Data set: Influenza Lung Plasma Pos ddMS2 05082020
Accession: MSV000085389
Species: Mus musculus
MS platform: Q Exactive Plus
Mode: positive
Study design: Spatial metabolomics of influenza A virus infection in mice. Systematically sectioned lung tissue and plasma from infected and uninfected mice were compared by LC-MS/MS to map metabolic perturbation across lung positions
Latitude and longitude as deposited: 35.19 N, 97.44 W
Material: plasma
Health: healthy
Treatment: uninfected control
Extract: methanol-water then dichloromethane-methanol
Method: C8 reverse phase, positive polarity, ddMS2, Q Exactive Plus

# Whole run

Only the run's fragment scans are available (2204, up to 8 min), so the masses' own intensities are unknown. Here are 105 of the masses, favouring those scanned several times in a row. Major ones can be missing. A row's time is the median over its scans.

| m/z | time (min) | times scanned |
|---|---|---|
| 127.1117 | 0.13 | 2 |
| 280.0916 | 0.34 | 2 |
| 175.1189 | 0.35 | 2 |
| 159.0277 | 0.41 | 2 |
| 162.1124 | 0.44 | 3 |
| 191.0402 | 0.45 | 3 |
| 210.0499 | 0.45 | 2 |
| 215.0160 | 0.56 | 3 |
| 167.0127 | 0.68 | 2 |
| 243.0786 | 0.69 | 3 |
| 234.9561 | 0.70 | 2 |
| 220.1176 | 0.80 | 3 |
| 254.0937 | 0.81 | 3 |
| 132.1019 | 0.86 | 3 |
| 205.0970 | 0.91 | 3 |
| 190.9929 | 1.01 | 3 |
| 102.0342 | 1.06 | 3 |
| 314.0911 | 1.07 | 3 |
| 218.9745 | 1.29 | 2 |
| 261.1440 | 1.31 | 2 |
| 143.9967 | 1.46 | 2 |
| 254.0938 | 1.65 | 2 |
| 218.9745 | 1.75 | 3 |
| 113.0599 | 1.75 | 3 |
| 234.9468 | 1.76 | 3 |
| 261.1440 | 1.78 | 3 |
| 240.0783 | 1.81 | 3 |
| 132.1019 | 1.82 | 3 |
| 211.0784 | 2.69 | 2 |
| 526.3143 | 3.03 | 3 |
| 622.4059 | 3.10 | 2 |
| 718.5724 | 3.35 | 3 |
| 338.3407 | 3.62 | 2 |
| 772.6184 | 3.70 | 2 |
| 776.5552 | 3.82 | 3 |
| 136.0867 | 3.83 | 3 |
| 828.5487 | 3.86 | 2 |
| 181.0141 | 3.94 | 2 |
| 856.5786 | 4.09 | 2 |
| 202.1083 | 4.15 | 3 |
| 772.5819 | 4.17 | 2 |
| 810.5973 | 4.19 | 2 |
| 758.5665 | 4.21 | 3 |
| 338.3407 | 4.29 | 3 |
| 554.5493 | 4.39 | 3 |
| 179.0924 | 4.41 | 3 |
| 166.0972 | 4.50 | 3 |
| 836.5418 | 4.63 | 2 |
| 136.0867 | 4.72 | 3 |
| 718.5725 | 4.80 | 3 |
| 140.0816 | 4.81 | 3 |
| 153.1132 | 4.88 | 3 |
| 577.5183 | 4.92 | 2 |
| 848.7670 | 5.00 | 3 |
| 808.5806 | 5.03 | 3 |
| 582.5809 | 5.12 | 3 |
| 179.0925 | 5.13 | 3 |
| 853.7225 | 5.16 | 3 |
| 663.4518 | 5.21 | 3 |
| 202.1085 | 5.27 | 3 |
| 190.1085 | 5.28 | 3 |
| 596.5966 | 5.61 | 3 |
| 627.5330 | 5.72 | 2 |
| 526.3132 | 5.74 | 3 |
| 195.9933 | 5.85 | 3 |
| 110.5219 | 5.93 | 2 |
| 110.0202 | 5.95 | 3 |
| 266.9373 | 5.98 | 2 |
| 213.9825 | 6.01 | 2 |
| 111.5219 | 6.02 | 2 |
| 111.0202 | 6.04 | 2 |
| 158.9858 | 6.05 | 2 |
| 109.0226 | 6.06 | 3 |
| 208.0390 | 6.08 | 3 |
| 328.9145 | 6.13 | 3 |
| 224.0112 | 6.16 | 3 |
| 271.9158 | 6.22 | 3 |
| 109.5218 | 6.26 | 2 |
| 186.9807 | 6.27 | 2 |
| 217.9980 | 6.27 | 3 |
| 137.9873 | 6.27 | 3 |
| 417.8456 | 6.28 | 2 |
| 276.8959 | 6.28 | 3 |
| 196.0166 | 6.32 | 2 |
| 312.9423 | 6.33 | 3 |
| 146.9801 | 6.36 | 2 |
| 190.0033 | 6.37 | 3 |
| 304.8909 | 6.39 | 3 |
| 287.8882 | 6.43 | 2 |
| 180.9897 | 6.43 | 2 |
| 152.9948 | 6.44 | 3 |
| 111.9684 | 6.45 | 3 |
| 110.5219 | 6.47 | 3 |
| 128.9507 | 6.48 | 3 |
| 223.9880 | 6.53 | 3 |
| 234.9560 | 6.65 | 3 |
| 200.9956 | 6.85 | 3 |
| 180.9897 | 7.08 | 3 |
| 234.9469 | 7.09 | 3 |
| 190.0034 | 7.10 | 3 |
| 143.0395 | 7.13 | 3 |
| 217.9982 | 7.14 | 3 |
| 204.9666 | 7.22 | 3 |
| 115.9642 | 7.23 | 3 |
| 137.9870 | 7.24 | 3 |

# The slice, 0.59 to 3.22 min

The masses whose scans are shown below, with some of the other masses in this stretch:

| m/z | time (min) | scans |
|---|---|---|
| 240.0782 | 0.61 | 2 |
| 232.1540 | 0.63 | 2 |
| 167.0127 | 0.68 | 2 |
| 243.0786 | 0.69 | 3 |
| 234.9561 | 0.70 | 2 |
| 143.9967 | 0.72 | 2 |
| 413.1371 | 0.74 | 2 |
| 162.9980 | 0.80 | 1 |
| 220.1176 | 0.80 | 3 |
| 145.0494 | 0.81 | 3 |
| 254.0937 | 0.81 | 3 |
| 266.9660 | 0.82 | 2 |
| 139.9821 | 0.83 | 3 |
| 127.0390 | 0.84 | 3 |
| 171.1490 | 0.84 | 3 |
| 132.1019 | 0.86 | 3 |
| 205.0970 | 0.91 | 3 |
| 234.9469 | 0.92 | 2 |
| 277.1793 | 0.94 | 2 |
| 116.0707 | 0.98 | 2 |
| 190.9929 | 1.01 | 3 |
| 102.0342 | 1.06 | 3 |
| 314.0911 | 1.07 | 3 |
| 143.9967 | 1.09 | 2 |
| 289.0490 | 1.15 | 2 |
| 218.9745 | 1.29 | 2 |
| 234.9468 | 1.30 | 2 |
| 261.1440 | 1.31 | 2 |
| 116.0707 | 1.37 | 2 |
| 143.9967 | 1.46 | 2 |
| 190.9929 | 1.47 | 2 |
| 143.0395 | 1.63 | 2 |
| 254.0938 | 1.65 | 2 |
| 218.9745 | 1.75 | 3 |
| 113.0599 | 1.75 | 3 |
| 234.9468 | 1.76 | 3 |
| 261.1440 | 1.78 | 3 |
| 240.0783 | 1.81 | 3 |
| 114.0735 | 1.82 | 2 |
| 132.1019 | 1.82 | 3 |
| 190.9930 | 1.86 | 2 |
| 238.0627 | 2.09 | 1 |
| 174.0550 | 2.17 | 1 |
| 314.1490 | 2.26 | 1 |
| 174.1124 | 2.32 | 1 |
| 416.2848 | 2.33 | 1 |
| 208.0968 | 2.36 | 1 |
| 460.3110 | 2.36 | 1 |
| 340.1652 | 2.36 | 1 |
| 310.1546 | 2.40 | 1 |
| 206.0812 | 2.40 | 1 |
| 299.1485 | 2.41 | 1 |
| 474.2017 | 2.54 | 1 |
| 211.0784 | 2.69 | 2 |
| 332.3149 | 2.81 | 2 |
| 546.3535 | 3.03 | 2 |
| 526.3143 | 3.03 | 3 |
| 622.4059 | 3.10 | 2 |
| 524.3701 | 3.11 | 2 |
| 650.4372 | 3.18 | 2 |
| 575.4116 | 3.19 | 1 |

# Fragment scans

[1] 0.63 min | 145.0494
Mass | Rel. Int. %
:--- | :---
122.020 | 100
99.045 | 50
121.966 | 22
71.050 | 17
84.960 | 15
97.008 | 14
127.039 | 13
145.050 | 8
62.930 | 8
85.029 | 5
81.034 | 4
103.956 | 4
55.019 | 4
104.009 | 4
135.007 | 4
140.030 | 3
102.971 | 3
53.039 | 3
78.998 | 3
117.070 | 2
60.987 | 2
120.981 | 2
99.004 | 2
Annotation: Neutral losses: H2O to 127.039, CH2O2 to 99.045, C2H2O3 to 71.050. Peaks explained: 127.039 C6H7O3+, 99.045 C5H7O2+, 85.029 C4H5O2+, 71.050 C4H7O+. Ion formula C6H9O4+; adduct and structure open. Much of the strong signal is not assigned to this ion.

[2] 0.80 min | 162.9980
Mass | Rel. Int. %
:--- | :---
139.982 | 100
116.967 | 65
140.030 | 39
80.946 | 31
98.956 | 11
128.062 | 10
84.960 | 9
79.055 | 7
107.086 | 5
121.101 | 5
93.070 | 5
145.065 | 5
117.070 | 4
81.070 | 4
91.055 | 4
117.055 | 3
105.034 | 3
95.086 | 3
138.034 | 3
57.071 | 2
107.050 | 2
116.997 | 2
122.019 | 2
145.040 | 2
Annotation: Reads as inorganic or metal-containing ion. A better scan would help confirm this. Confidence 0.78.

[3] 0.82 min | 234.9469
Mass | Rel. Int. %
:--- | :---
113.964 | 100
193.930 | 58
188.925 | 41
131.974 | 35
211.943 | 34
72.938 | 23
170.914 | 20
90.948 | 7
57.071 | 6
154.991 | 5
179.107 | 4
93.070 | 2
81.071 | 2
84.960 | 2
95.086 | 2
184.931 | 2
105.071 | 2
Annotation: Reads as inorganic or metal-containing ion. Confidence 0.80.

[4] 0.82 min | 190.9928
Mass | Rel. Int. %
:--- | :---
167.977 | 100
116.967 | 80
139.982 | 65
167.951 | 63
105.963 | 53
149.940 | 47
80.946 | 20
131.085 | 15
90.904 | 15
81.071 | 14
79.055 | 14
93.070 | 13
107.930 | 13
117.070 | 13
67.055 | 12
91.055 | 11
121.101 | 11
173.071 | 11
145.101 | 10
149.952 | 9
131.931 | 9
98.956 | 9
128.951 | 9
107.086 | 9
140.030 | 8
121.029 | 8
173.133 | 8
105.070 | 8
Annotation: Reads as inorganic or metal-containing ion. Confidence 0.80.

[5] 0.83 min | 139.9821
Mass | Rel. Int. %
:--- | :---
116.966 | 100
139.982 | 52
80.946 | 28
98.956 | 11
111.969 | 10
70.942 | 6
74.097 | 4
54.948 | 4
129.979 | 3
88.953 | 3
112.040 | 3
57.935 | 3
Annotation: Reads as inorganic or metal-containing ion. Confidence 0.80.

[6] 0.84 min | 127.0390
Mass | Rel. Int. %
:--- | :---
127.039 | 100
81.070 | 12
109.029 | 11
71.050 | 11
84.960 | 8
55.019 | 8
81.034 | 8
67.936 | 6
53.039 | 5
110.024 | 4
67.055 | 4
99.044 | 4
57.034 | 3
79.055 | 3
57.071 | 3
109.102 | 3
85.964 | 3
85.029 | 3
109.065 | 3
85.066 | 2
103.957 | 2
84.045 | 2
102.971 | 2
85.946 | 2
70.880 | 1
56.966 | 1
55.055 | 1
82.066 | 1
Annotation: Neutral losses: H2O to 109.029, CO to 99.044, CH2O2 to 81.034, C2H2O3 to 53.039. Assigned product ions: 109.029 C6H5O2+, 81.034 C5H5O+, 71.050 C4H7O+, 55.019 C3H3O+. Ion formula C6H7O3+; adduct and structure open.

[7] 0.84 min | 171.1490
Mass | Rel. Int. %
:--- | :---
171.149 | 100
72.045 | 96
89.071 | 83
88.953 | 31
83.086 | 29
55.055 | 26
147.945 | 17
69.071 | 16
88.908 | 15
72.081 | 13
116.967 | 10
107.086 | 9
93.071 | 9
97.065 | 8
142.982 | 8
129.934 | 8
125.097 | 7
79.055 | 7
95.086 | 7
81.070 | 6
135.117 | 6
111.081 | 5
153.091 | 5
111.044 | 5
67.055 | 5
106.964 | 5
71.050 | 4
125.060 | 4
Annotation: Fragments: 89.071 C3H9N2O+, 83.086 C6H11+, 72.045 C3H6NO+. Likely formula C9H18N2O ([M+H]+, ion C9H19N2O+). Confidence 0.86.
Possible structures for C9H18N2O [M+H]+ (probability):
  3-Cyclohexyl-1,1-dimethylurea, CN(C)C(=O)NC1CCCCC1 (0.38)
  not listed (0.62)

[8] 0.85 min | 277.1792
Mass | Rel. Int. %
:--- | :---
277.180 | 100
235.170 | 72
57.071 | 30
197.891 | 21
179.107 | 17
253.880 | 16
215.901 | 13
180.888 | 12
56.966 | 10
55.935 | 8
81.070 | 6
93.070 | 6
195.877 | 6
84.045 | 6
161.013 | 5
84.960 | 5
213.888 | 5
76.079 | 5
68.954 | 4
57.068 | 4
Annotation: Neutral losses: C2H2O to 235.170. Tentative composition C17H25O3+. Confidence 0.64.
Possible structures for C17H24O3 [M+H]+ (probability):
  (2,6-ditert-butyl-4-formylphenyl) acetate, CC(=O)Oc1c(C(C)(C)C)cc(C=O)cc1C(C)(C)C (0.46)
  not listed (0.54)

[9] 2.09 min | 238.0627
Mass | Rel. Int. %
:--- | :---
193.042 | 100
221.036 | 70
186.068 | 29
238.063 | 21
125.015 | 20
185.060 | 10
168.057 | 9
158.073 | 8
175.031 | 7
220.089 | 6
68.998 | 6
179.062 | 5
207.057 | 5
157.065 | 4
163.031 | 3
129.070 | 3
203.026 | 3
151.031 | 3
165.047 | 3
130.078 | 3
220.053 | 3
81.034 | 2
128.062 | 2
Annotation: Ion formula C12H13ClNO2+; adduct and structure open. Confidence 0.95.

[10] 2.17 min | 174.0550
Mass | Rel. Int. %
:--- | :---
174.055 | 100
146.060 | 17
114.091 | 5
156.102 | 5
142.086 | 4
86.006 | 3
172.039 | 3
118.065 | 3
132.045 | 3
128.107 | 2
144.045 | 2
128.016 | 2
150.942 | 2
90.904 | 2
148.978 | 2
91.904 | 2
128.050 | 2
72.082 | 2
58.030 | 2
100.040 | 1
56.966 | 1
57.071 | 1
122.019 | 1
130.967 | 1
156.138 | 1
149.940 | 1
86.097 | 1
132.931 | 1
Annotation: Neutral losses: CO to 146.060, CH2O to 144.045, C2H2O to 132.045, CH2O2 to 128.050. Fragment formulas: 146.060 C9H8NO+, 132.045 C8H6NO+, 118.065 C8H8N+. Likely formula C10H7NO2 ([M+H]+, ion C10H8NO2+).

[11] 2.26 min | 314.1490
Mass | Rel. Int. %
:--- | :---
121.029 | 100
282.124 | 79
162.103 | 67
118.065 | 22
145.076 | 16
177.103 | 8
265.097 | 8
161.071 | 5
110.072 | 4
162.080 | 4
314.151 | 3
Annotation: Assigned ions: 282.124 C16H16N3O2+, 121.029 C7H5O2+. Ion formula C17H20N3O3+; adduct and structure open. Confidence 0.92.

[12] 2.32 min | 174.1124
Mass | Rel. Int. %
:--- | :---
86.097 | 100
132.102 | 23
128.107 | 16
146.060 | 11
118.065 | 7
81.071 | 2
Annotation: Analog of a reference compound (CCCC(NC(C)=O)C(=O)O); mass difference +14.0157, +CH2. That gives C8H15NO3 ([M+H]+). Probably one more CH2 (methylated form or homolog); the site is not known. The scaffold is a hypothesis.

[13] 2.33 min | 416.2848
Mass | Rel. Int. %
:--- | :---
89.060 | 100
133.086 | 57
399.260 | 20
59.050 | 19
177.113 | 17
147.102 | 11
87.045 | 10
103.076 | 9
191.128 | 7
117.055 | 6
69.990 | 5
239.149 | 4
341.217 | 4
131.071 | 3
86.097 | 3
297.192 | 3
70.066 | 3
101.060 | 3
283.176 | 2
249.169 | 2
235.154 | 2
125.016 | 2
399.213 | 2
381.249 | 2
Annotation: Likely formula C18H38O9 ([M+NH4]+, ion C18H42NO9+). Confidence 0.98. Class: Organooxygen compounds.
Possible structures for C18H38O9 [M+NH4]+ (probability):
  CC(O)COC(C)COCCOCCOCCOCCOCCOCCO (in silico) (0.13)
  COCCOCCOCCOCCOCCOCCOCCOCCCO (0.05)
  COCCOCCOCCOCCOCCOCCOCCOCCOC (0.05)
  CC(CO)OCC(C)OCCOCCOCCOCCOCCOCCO (in silico) (0.03)
  not listed (0.74)

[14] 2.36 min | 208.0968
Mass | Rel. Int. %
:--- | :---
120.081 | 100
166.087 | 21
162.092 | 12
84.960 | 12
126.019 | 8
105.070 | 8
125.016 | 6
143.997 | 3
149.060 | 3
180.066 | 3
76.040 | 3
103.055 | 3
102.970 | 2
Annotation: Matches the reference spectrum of N-acetylphenylalanine. Formula C11H13NO3, ion [M+H]+, structure CC(=O)NC(Cc1ccccc1)C(=O)O. Class: Organic acids and derivatives > Carboxylic acids and derivatives.

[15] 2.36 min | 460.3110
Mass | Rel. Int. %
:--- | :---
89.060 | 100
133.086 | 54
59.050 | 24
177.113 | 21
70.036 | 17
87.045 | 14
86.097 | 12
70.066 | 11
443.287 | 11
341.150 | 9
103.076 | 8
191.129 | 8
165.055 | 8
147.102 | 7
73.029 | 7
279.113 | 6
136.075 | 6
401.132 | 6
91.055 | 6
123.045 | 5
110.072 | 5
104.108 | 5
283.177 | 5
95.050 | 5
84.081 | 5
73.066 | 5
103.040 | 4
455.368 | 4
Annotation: Likely formula C20H42O10 ([M+NH4]+, ion C20H46NO10+). Confidence 0.94. Class: Organooxygen compounds.
Possible structures for C20H42O10 [M+NH4]+ (probability):
  CC(O)COC(C)COCCOCCOCCOCCOCCOCCOCCO (in silico) (0.09)
  CC(CO)OCC(C)OCCOCCOCCOCCOCCOCCOCCO (in silico) (0.06)
  not listed (0.85)

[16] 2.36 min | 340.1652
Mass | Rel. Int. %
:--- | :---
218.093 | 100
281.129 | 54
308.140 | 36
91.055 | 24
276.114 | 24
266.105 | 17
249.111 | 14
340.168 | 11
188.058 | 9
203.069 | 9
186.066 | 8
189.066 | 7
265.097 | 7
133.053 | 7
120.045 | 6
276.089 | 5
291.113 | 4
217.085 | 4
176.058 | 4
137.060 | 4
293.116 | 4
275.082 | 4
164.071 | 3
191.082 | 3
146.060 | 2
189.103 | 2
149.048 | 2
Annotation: Fragments: 308.140 C18H18N3O2+, 281.129 C17H17N2O2+, 276.114 C17H14N3O+, 218.093 C11H12N3O2+, 186.066 C10H8N3O+, 91.055 C7H7+. Tentative composition C19H22N3O3+. Confidence 0.69.

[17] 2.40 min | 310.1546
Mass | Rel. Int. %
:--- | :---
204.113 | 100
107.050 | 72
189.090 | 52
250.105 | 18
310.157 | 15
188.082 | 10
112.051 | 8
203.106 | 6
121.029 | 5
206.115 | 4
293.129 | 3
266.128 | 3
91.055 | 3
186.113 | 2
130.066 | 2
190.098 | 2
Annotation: Assigned ions: 204.113 C11H14N3O+, 188.082 C10H10N3O+, 121.029 C7H5O2+, 112.051 C4H6N3O+, 107.050 C7H7O+. Likely formula C18H19N3O2 ([M+H]+, ion C18H20N3O2+). Confidence 0.87.

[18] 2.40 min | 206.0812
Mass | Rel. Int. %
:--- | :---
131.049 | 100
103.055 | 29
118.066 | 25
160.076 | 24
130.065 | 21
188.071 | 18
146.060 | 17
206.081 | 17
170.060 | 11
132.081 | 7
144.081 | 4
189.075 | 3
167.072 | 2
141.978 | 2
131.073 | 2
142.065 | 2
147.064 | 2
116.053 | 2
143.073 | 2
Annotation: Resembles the [M+H]+ spectrum of Konbamidin (O=C(O)CNC(Cc1c[nH]c2ccccc12)C(=O)O, m/z 263.1026); the precursor differs by -C2H3NO. Ion C11H12NO3+, neutral C11H11NO3. Treat the relationship as a lead only.

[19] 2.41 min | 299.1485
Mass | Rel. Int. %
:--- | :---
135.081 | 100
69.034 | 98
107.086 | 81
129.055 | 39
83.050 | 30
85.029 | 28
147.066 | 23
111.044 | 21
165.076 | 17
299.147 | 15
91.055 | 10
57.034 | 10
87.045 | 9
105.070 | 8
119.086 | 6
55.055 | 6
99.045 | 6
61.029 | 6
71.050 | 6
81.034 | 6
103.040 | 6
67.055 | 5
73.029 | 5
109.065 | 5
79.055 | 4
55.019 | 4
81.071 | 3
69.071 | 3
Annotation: Likely formula C15H22O6 ([M+H]+, ion C15H23O6+). Confidence 0.98.
Possible structures for C15H22O6 [M+H]+ (probability):
  Cc1ccc(C2OCC(O)C(C(O)C(O)CO)O2)cc1C (0.14)
  Cc1ccc(C2OC(CO)C(O)C(C(O)CO)O2)cc1C (0.11)
  Cc1ccc(C2OCC(O)C(C(O)C(O)CO)O2)c(C)c1 (0.05)
  not listed (0.70)

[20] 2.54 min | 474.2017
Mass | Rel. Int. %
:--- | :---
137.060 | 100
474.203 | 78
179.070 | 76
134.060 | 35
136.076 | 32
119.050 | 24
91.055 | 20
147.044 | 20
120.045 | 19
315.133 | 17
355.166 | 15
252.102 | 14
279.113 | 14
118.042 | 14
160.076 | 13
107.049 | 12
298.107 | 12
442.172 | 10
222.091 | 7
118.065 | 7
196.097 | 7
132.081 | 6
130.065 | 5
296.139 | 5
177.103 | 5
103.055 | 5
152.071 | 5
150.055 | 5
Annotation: Tentative composition C27H28N3O5+. Confidence 0.54.

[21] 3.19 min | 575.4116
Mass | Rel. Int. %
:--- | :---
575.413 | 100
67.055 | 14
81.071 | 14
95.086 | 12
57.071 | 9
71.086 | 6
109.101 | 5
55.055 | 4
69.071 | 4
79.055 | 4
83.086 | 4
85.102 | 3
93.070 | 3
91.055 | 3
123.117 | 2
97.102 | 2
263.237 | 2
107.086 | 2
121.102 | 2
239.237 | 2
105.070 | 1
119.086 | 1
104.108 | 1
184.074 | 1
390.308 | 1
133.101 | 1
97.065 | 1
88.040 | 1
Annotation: Tentative composition C29H60NaO9+. This ion alone may not settle the call. Confidence 0.69.

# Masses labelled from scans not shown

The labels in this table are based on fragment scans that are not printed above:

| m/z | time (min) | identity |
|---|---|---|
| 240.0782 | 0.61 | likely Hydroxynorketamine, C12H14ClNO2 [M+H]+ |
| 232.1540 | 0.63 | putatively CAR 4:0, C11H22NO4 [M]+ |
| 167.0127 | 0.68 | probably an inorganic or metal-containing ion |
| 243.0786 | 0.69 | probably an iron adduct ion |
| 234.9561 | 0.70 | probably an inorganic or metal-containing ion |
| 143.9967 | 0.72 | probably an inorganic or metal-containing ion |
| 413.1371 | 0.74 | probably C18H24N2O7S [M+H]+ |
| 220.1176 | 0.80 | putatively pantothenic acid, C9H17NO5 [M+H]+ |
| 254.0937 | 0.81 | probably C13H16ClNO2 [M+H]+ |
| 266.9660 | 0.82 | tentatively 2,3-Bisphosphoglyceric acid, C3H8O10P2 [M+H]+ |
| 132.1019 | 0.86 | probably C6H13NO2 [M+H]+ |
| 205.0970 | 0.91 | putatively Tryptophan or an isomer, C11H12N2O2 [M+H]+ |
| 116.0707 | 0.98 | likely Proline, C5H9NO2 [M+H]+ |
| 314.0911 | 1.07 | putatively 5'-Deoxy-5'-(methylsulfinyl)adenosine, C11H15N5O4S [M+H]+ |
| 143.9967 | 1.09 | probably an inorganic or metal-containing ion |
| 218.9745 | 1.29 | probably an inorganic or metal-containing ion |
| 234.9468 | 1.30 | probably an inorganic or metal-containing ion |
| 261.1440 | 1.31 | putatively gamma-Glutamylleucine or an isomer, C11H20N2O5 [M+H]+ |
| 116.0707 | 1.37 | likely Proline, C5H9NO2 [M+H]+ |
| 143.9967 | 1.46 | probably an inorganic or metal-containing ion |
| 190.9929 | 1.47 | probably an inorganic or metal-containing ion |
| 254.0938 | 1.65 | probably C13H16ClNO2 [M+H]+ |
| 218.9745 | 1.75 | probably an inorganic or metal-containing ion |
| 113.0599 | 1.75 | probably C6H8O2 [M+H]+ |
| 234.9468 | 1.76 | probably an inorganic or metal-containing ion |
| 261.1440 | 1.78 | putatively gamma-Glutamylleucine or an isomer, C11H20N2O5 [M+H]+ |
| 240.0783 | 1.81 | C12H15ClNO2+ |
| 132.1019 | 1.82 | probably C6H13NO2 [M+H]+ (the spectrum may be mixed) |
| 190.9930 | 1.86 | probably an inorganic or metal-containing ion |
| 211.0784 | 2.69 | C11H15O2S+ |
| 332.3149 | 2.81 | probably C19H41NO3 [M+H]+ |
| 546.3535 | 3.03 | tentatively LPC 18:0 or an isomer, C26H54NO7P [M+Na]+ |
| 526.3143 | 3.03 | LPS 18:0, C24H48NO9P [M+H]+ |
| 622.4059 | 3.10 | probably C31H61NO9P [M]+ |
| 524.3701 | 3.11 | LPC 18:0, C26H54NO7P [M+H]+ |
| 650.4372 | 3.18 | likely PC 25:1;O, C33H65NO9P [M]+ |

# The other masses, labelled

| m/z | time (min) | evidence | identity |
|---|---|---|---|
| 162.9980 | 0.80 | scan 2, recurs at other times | probably an inorganic or metal-containing ion (perhaps background, or a peak's tail) |
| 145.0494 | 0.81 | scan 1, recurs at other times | probably C6H9O4+ (the spectrum may be mixed) (perhaps background, or a peak's tail) |
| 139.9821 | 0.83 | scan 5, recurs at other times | probably an inorganic or metal-containing ion (perhaps background, or a peak's tail) |
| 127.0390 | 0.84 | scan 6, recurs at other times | probably C6H7O3+ (perhaps background, or a peak's tail) |
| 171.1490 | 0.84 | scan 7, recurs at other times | probably C9H18N2O [M+H]+ (perhaps background, or a peak's tail) |
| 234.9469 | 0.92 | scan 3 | probably an inorganic or metal-containing ion |
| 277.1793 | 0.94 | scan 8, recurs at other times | tentatively C17H25O3+ (perhaps background, or a peak's tail) |
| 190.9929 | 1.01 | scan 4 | probably an inorganic or metal-containing ion |
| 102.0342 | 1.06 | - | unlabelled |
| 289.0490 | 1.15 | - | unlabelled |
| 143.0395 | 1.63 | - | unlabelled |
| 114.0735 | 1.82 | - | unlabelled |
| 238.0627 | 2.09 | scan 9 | C12H13ClNO2+ |
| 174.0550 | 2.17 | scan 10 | probably C10H7NO2 [M+H]+ |
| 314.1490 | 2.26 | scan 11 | C17H20N3O3+ |
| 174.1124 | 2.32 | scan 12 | probably C8H15NO3 [M+H]+ |
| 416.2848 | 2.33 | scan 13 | probably C18H38O9 [M+NH4]+ |
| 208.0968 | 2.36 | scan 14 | putatively N-acetylphenylalanine, C11H13NO3 [M+H]+ |
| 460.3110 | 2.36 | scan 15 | probably C20H42O10 [M+NH4]+ |
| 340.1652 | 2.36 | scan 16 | tentatively C19H22N3O3+ |
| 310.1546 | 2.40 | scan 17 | probably C18H19N3O2 [M+H]+ |
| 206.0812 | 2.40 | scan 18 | probably C11H11NO3 [M+H]+ |
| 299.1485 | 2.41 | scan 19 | probably C15H22O6 [M+H]+ |
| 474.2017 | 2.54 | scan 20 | tentatively C27H28N3O5+ |
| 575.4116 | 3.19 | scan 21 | tentatively C29H60NaO9+ |